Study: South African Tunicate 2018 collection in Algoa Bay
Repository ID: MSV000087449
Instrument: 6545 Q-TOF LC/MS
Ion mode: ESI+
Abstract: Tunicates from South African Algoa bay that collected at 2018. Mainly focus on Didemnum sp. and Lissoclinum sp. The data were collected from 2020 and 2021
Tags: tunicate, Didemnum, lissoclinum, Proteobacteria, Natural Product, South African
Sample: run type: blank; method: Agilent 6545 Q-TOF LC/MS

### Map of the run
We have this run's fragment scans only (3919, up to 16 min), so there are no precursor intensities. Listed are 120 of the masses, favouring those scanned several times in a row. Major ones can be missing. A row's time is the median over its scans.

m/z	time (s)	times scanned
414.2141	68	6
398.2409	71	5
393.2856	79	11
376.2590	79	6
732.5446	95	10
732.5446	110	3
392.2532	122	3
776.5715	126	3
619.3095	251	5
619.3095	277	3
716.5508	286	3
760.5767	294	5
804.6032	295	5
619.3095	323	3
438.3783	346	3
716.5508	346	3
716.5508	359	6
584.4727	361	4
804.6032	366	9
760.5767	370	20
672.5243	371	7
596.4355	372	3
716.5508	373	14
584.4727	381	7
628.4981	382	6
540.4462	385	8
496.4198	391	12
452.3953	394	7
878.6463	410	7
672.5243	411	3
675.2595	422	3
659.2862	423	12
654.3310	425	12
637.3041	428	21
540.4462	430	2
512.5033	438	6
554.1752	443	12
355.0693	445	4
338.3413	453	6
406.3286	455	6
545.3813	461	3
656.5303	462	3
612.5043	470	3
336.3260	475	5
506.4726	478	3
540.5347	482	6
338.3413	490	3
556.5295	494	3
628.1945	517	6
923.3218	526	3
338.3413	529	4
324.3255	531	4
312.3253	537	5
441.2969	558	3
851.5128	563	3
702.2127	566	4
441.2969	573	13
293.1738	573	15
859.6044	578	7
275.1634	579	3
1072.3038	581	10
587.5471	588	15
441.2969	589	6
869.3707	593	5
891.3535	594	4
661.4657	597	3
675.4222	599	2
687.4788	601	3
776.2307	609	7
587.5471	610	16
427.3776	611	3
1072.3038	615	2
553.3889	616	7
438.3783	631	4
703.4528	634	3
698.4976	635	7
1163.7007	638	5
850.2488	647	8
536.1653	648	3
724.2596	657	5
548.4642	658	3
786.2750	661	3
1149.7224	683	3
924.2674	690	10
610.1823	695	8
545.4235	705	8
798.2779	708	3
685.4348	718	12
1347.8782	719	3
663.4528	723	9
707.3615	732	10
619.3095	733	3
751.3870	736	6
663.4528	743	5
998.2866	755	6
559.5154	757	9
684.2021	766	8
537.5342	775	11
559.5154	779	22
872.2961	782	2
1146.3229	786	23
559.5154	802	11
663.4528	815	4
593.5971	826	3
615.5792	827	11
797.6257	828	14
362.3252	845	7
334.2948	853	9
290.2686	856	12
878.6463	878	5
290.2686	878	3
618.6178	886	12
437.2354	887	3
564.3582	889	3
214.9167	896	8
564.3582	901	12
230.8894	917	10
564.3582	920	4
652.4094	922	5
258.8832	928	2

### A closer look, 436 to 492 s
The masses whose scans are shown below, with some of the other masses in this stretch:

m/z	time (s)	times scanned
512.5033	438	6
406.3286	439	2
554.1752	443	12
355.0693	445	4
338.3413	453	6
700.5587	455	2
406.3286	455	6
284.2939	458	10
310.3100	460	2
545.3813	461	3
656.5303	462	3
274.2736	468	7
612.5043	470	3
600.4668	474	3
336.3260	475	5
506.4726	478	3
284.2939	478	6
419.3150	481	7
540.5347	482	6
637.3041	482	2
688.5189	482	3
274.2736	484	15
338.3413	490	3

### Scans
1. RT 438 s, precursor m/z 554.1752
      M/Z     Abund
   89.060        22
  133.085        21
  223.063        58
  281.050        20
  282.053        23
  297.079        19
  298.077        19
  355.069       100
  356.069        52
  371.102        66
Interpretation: Low-mass fragments fit 89.060 C4H9O2+. Commonly read as 89.060 (polyethylene glycol unit), though other structures fit.

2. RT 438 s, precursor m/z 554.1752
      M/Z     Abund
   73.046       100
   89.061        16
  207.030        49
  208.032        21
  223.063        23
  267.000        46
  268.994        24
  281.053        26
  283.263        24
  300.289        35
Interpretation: Reads as siloxane background ion. Confidence 0.95.

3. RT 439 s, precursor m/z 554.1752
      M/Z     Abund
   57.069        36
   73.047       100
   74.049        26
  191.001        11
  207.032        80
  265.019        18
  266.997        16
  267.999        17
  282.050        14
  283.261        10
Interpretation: Reads as siloxane background ion. Confidence 0.95.

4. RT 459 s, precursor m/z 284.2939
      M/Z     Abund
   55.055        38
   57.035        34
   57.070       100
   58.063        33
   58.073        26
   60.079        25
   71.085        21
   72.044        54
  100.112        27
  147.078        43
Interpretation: Composition C18H38NO+; not identified further. Confidence 0.95.
Annotated peaks:
- 100.112 = C6H14N+
- 72.044 = C3H6NO+
- 71.085 = C5H11+
- 57.070 = C4H9+
- 55.055 = C4H7+

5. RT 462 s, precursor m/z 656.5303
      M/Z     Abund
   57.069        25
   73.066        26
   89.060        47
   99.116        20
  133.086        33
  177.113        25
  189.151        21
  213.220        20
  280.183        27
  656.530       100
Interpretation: Composition C34H74NO10+; not identified further. Confidence 0.94. Class: Organooxygen compounds.
Annotated peaks:
- 656.530 = C34H74NO10+ precursor
- 280.183 = C20H24O+•
- 213.220 = C14H29O+
- 189.151 = C13H19N+•
- 57.069 = C4H9+

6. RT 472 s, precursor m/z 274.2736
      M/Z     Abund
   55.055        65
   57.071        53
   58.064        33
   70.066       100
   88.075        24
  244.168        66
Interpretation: Composition C16H36NO2+; not identified further. Confidence 0.99.
Ranked candidates:
- Lauryldiethanolamine, CCCCCCCCCCCCN(CCO)CCO as [M+H]+: 20%
- 2-[2-ethyldecyl(2-hydroxyethyl)amino]ethanol, CCCCCCCCC(CC)CN(CCO)CCO as [M+H]+: 5%
- Palmitic acid, CCCCCCCCCCCCCCCC(=O)O as [M+NH4]+: 4%
- not listed: 71%
Annotated peaks:
- 88.075 = C4H10NO+
- 70.066 = C4H8N+
- 55.055 = C4H7+

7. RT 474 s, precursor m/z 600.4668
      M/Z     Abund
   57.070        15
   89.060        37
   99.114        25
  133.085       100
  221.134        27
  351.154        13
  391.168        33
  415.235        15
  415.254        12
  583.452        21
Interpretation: Composition C30H66NO10+; not identified further.

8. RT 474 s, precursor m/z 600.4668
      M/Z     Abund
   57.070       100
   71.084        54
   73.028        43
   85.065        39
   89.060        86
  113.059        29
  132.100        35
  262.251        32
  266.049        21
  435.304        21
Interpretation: Polidocanol, CCCCCCCCCCCCOCCOCCOCCOCCOCCOCCOCCOCCOCCO or a close isomer (C30H62O10, [M+NH4]+). Confidence 1.00. Class: Organooxygen compounds.
Ranked candidates for C30H62O10 [M+NH4]+:
- Polidocanol, CCCCCCCCCCCCOCCOCCOCCOCCOCCOCCOCCOCCOCCO: 44%
- CCCCCCCCOCCOCCOCCOCCOCCOCCOCCOCCOCCOCCCC: 7%
- not listed: 49%
Annotated peaks:
- 113.059 = C6H9O2+
- 89.060 = C4H9O2+
- 85.065 = C5H9O+
- 73.028 = C3H5O2+
- 57.070 = C4H9+

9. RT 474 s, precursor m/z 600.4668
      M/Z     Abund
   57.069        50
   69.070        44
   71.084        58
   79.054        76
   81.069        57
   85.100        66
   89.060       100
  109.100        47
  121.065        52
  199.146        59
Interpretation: [M+NH4]+ of C30H62O10; probably Polidocanol, CCCCCCCCCCCCOCCOCCOCCOCCOCCOCCOCCOCCOCCO or a near isomer. Confidence 0.87. Class: Organooxygen compounds.
Annotated peaks:
- 121.065 = C8H9O+
- 89.060 = C4H9O2+
- 85.100 = C6H13+
- 81.069 = C6H9+
- 79.054 = C6H7+
- 69.070 = C5H9+

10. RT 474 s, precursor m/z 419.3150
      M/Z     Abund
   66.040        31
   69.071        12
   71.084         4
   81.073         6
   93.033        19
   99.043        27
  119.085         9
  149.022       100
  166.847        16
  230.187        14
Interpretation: Ion C26H43O4+, likely [M+H]+ of C26H42O4; structure open. Much of the strong signal is not assigned to this ion.

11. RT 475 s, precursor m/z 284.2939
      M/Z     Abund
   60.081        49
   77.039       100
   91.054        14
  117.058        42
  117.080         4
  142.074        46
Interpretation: Best ion formula, uncertain: C18H38NO+.

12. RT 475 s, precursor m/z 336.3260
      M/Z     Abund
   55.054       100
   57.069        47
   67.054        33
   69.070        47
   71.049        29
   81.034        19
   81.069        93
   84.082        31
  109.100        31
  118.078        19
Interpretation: Best ion formula, uncertain: C22H42NO+. Confidence 0.89.
Annotated peaks:
- 118.078 = C9H10+•
- 81.069 = C6H9+
- 81.034 = C5H5O+
- 71.049 = C4H7O+
- 69.070 = C5H9+
- 67.054 = C5H7+
- 57.069 = C4H9+
- 55.054 = C4H7+

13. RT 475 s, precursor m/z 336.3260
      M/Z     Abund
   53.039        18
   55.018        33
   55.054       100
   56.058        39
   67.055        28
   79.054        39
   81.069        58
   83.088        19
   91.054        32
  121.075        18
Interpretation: Tentatively the lipid FA 22:2 amide (C22H41NO, [M+H]+). Confidence 0.58.
Annotated peaks:
- 91.054 = C7H7+
- 81.069 = C6H9+
- 79.054 = C6H7+
- 67.055 = C5H7+
- 55.054 = C4H7+
- 55.018 = C3H3O+
- 53.039 = C4H5+

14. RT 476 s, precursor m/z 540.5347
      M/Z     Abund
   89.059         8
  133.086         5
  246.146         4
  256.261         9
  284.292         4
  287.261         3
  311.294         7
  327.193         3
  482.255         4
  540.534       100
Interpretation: Best ion formula, uncertain: C34H70NO3+.

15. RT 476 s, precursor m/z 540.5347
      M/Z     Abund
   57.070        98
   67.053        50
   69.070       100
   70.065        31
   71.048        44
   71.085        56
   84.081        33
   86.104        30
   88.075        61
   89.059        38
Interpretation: Best ion formula, uncertain: C34H70NO3+. Confidence 0.57.
Annotated peaks:
- 71.085 = C5H11+
- 71.048 = C4H7O+
- 69.070 = C5H9+
- 67.053 = C5H7+
- 57.070 = C4H9+

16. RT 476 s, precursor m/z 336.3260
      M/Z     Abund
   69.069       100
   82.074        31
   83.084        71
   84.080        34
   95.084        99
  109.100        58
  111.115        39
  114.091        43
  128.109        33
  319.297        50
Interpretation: Tentatively the lipid FA 22:2 amide (C22H41NO, [M+H]+).

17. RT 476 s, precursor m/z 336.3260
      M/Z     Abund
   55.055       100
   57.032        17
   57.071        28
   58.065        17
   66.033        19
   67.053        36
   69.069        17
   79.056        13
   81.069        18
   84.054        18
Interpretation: Tentatively the lipid FA 22:2 amide (C22H41NO, [M+H]+). Confidence 0.58.
Annotated peaks:
- 81.069 = C6H9+
- 69.069 = C5H9+
- 66.033 = C4H4N+
- 58.065 = C3H8N+
- 57.071 = C4H9+
- 55.055 = C4H7+

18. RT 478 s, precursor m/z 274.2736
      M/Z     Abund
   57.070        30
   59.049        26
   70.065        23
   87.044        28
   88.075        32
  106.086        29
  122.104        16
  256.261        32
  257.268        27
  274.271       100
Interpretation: Low-mass fragments fit 106.086 C4H12NO2+, 88.075 C4H10NO+, 70.065 C4H8N+, 59.049 C3H7O+, 57.070 C4H9+. Commonly read as 70.065 (proline immonium), though other structures fit.

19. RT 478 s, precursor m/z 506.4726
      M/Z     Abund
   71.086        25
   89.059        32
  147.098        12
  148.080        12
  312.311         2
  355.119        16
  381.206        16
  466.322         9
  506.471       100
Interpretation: Low-mass fragments fit 89.059 C4H9O2+, 71.086 C5H11+. Commonly read as 89.059 (polyethylene glycol unit), though other structures fit.

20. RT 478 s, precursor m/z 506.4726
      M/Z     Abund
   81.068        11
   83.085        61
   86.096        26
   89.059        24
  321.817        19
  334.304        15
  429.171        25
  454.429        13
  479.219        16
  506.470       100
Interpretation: Low-mass fragments fit 89.059 C4H9O2+, 86.096 C5H12N+, 83.085 C6H11+. Commonly read as 89.059 (polyethylene glycol unit), 86.096 (leucine or isoleucine immonium), though other structures fit.

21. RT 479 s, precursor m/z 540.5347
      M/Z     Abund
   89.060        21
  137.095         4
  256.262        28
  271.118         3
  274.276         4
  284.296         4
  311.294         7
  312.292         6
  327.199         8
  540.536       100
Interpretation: Composition C34H70NO3+; not identified further. Confidence 0.92.
Annotated peaks:
- 540.536 = C34H70NO3+ precursor
- 311.294 = C20H39O2+
- 284.296 = C18H38NO+
- 256.262 = C16H34NO+

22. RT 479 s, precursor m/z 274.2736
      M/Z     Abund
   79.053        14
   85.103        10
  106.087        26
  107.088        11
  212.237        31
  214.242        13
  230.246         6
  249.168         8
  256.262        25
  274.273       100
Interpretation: Ion C16H36NO2+, likely [M+H]+ of C16H35NO2; structure open. Confidence 0.81.
Ranked candidates for C16H35NO2 [M+H]+:
- Lauryldiethanolamine, CCCCCCCCCCCCN(CCO)CCO: 44%
- 3-(tridecylamino)propane-1,2-diol, CCCCCCCCCCCCCNCC(O)CO: 5%
- not listed: 51%
Annotated peaks:
- 274.273 = C16H36NO2+ precursor
- 256.262 = C16H34NO+ (loss of H2O)
- 212.237 = C14H30N+ (loss of C2H6O2)
- 79.053 = C6H7+

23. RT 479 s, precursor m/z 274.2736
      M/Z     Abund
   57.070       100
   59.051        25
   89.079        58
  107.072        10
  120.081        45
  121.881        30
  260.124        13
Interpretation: Composition C16H36NO2+; not identified further.

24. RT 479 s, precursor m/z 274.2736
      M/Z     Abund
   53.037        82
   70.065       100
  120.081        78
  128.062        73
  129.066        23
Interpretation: Composition C16H36NO2+; not identified further. This scan alone may not settle the call.

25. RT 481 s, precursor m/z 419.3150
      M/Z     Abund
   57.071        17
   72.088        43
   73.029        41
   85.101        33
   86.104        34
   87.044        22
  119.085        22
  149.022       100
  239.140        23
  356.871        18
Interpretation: Ion C26H43O4+, likely [M+H]+ of C26H42O4; structure open.

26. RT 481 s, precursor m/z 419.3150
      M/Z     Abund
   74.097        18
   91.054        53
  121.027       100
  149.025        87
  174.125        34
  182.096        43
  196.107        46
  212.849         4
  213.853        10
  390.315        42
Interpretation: Best ion formula, uncertain: C26H43O4+.

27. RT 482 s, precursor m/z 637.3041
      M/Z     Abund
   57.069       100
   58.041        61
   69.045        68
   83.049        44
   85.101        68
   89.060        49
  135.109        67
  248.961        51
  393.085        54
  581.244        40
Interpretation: Best ion formula, uncertain: C23H46N6NaO13+. This scan alone may not settle the call. Confidence 0.70.
Annotated peaks:
- 248.961 = C3H2N2NaO10+
- 89.060 = C4H9O2+
- 85.101 = C6H13+
- 83.049 = C5H7O+
- 69.045 = C3H5N2+
- 57.069 = C4H9+

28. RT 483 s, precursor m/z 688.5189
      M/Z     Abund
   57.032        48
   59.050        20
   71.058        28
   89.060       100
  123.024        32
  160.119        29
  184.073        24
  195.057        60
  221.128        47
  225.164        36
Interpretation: Composition C34H74NO12+; not identified further. This scan alone may not settle the call.

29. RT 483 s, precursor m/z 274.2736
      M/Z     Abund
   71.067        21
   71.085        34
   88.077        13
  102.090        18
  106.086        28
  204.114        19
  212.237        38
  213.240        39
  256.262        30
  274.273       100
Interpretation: Composition C16H36NO2+; not identified further.

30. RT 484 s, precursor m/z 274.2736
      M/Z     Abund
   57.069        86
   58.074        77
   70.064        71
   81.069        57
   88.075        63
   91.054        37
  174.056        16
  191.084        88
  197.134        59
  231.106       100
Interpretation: Ion C16H36NO2+, likely [M+H]+ of C16H35NO2; structure open. Much of the strong signal is not assigned to this ion.

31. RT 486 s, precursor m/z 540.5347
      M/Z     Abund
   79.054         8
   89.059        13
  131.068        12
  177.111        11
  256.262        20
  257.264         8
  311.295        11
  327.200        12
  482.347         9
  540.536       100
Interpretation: Composition C34H70NO3+; not identified further.

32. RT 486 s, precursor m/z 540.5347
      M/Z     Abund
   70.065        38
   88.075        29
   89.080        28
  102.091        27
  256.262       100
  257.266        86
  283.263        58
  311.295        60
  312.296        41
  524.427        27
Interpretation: Composition C34H70NO3+; not identified further. Confidence 0.95.
Annotated peaks:
- 311.295 = C20H39O2+
- 283.263 = C18H35O2+
- 256.262 = C16H34NO+
- 102.091 = C5H12NO+
- 88.075 = C4H10NO+
- 70.065 = C4H8N+

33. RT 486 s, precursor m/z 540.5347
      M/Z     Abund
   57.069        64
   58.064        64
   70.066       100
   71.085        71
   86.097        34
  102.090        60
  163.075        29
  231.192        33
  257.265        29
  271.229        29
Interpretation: Best ion formula, uncertain: C34H70NO3+. Confidence 0.84.
Annotated peaks:
- 86.097 = C5H12N+
- 71.085 = C5H11+
- 70.066 = C4H8N+
- 58.064 = C3H8N+
- 57.069 = C4H9+

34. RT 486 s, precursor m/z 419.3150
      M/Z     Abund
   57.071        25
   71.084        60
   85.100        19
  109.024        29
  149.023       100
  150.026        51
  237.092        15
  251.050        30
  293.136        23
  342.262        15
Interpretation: Composition C26H43O4+; not identified further. This scan alone may not settle the call.

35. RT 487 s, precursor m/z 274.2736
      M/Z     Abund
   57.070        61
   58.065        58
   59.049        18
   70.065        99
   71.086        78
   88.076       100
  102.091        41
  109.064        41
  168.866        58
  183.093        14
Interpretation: Composition C16H36NO2+; not identified further. Confidence 0.99.
Ranked candidates:
- Lauryldiethanolamine, CCCCCCCCCCCCN(CCO)CCO as [M+H]+: 10%
- 2-[2-ethyldecyl(2-hydroxyethyl)amino]ethanol, CCCCCCCCC(CC)CN(CCO)CCO as [M+H]+: 5%
- Palmitic acid, CCCCCCCCCCCCCCCC(=O)O as [M+NH4]+: 4%
- not listed: 81%
Annotated peaks:
- 102.091 = C5H12NO+
- 88.076 = C4H10NO+
- 71.086 = C5H11+
- 70.065 = C4H8N+
- 59.049 = C3H7O+
- 58.065 = C3H8N+
- 57.070 = C4H9+

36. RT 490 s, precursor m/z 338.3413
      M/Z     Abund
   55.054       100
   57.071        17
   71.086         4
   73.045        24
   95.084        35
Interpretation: Composition C22H44NO+; not identified further. Confidence 1.00.
Annotated peaks:
- 57.071 = C4H9+
- 55.054 = C4H7+

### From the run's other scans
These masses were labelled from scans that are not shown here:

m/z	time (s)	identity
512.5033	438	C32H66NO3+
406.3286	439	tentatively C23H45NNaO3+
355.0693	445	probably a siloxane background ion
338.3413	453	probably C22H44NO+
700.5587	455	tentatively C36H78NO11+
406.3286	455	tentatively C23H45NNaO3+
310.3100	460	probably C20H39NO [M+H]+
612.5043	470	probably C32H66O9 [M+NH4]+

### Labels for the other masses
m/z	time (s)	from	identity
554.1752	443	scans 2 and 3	probably a siloxane background ion
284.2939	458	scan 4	C18H38NO+
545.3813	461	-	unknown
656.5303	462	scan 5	C34H74NO10+
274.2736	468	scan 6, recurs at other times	C16H36NO2+ (perhaps background, or a peak's tail)
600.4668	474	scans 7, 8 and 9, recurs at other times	Polidocanol or an isomer, C30H62O10 [M+NH4]+, usually a lab contaminant (perhaps background, or a peak's tail)
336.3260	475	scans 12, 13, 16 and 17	tentatively FA 22:2 amide, C22H41NO [M+H]+, usually a lab contaminant
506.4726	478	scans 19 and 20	unknown
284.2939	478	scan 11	tentatively C18H38NO+
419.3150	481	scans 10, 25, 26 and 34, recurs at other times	probably C26H42O4 [M+H]+ (the spectrum may be mixed) (perhaps background, or a peak's tail)
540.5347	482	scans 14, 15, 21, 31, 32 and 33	tentatively C34H70NO3+
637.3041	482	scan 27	tentatively C23H46N6NaO13+
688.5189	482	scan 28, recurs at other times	probably C34H74NO12+ (perhaps background, or a peak's tail)
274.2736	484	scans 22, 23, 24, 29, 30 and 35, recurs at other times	probably C16H35NO2 [M+H]+ (perhaps background, or a peak's tail)
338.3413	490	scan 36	C22H44NO+